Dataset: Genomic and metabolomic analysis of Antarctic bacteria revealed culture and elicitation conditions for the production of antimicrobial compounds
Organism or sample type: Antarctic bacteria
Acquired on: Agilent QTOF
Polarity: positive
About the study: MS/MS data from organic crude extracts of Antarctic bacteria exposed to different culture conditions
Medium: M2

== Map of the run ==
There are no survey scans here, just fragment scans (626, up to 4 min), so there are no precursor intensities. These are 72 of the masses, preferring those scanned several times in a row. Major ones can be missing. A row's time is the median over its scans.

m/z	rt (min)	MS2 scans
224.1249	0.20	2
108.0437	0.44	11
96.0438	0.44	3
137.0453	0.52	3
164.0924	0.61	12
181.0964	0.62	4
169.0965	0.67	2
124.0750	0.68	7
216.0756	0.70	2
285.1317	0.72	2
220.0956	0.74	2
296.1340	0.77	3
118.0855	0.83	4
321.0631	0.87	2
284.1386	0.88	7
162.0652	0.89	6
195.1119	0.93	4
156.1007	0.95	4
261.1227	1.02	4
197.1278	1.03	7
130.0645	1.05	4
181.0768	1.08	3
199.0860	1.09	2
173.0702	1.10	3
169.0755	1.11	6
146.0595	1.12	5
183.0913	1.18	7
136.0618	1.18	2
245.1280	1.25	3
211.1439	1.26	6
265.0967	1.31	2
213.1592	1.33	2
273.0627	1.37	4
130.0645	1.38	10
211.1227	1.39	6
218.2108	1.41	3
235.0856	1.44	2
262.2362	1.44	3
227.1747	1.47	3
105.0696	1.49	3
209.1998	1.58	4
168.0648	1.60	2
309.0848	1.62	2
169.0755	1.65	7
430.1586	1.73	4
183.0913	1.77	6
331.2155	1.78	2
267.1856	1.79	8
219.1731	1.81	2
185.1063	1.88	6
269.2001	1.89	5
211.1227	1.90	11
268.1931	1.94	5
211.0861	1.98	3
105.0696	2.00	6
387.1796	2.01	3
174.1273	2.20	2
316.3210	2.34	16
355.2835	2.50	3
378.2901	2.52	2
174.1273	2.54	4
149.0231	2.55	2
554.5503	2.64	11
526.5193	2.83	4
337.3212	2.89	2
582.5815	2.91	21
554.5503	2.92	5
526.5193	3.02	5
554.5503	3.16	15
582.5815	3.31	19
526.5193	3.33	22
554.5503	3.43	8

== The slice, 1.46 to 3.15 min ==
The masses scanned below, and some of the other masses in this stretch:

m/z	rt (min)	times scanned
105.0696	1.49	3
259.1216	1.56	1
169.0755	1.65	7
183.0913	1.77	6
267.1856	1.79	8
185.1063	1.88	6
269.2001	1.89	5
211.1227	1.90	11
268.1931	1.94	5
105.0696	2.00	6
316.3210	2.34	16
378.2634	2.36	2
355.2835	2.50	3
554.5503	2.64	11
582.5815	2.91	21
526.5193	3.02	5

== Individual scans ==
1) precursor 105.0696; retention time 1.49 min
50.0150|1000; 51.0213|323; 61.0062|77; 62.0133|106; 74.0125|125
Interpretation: Composition C8H9+; not identified further. Confidence 1.00.
Annotated peaks:
  51.0213 C4H3+ (loss of C4H6)

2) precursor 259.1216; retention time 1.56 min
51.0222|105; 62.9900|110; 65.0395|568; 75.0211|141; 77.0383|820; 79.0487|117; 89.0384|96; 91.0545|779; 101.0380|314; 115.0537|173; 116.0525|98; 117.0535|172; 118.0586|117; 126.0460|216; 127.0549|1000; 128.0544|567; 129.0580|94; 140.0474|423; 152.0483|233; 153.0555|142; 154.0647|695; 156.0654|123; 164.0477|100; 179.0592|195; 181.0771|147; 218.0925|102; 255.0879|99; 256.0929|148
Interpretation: Likely formula C18H14N2 ([M+H]+, ion C18H15N2+). Confidence 0.94.
Annotated peaks:
  51.0222 C4H3+
  65.0395 C5H5+
  77.0383 C6H5+
  89.0384 C7H5+
  91.0545 C7H7+
  101.0380 C8H5+
  115.0537 C9H7+
  127.0549 C10H7+
  140.0474 C10H6N+
  152.0483 C11H6N+
  154.0647 C11H8N+
  179.0592 C12H7N2+ (loss of C6H8)
  181.0771 C12H9N2+ (loss of C6H6)
Structure candidates for C18H14N2 [M+H]+, most likely first:
  1-benzyl-9H-pyrido[3,4-b]indole, c1ccc(Cc2nccc3c2[nH]c2ccccc23)cc1 (0.09)
  Marinoquinoline C, c1ccc(Cc2nc3ccccc3c3cc[nH]c23)cc1 (0.04)
  not listed (0.87)

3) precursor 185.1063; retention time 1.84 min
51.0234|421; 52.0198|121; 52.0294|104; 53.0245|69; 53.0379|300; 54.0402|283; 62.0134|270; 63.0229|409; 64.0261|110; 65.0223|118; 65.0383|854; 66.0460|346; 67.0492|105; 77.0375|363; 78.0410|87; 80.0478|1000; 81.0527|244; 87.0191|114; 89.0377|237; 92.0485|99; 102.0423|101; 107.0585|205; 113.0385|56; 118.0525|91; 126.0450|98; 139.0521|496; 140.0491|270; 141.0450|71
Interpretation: Likely formula C12H12N2 ([M+H]+, ion C12H13N2+). Confidence 0.97.
Annotated peaks:
  51.0234 C4H3+
  53.0379 C4H5+
  63.0229 C5H3+
  65.0383 C5H5+
  77.0375 C6H5+
  80.0478 C5H6N+
  89.0377 C7H5+ (loss of C5H8N2)
  92.0485 C6H6N+ (loss of C6H7N)
  107.0585 C6H7N2+ (loss of C6H6)
  113.0385 C9H5+ (loss of C3H8N2)
  140.0491 C10H6N+ (loss of C2H7N)
  141.0450 C9H5N2+ (loss of C3H8)

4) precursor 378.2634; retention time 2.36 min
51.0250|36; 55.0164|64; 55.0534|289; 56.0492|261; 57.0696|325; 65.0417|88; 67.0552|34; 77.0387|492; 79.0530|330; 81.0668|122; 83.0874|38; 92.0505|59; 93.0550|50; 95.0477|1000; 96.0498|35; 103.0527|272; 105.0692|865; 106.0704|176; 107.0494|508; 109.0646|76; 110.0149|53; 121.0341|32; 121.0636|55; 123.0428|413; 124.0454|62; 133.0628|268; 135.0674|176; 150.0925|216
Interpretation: Likely formula C22H35NO4 ([M+H]+, ion C22H36NO4+). Confidence 0.96.
Annotated peaks:
  55.0164 C3H3O+
  55.0534 C4H7+
  56.0492 C3H6N+
  57.0696 C4H9+
  77.0387 C6H5+
  79.0530 C6H7+
  92.0505 C6H6N+
  93.0550 C3H9O3+
  95.0477 C6H7O+
  103.0527 C8H7+
  105.0692 C8H9+
  107.0494 C7H7O+
  109.0646 C7H9O+
  121.0636 C8H9O+
  123.0428 C7H7O2+
  133.0628 C9H9O+
  150.0925 C9H12NO+

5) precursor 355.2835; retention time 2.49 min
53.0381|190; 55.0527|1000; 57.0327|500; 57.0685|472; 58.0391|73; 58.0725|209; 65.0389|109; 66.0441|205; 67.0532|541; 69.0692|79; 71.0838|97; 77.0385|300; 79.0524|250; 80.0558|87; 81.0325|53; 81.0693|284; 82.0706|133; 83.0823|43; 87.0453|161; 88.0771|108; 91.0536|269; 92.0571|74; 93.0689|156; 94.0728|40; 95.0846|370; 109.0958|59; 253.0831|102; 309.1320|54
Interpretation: Composition C21H39O4+; not identified further. Confidence 1.00.
Annotated peaks:
  53.0381 C4H5+
  55.0527 C4H7+
  57.0327 C3H5O+
  57.0685 C4H9+
  65.0389 C5H5+
  67.0532 C5H7+
  69.0692 C5H9+
  71.0838 C5H11+
  77.0385 C6H5+
  79.0524 C6H7+
  81.0325 C5H5O+
  81.0693 C6H9+
  87.0453 C4H7O2+
  91.0536 C7H7+
  93.0689 C7H9+
  95.0846 C7H11+

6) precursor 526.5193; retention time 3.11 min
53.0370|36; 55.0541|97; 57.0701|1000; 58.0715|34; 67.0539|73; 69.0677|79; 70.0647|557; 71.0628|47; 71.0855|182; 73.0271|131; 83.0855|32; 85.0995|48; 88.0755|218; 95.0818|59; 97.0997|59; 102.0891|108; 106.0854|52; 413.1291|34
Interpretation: Composition C33H68NO3+; not identified further. Confidence 0.96.
Annotated peaks:
  55.0541 C4H7+
  57.0701 C4H9+
  67.0539 C5H7+
  71.0855 C5H11+
  73.0271 C3H5O2+
  85.0995 C6H13+
  97.0997 C7H13+

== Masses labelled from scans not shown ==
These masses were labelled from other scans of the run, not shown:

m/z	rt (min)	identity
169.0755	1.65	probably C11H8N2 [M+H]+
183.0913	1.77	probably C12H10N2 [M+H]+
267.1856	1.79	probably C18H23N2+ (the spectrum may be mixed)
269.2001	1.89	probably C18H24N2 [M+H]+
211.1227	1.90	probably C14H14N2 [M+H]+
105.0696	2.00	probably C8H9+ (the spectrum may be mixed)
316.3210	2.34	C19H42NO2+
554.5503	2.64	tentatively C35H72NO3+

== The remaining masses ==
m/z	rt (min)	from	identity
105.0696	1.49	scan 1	C8H9+
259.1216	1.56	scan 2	probably C18H14N2 [M+H]+
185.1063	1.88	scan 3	probably C12H12N2 [M+H]+
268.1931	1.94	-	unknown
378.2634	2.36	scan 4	probably C22H35NO4 [M+H]+
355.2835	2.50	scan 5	C21H39O4+
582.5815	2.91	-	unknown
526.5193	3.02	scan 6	C33H68NO3+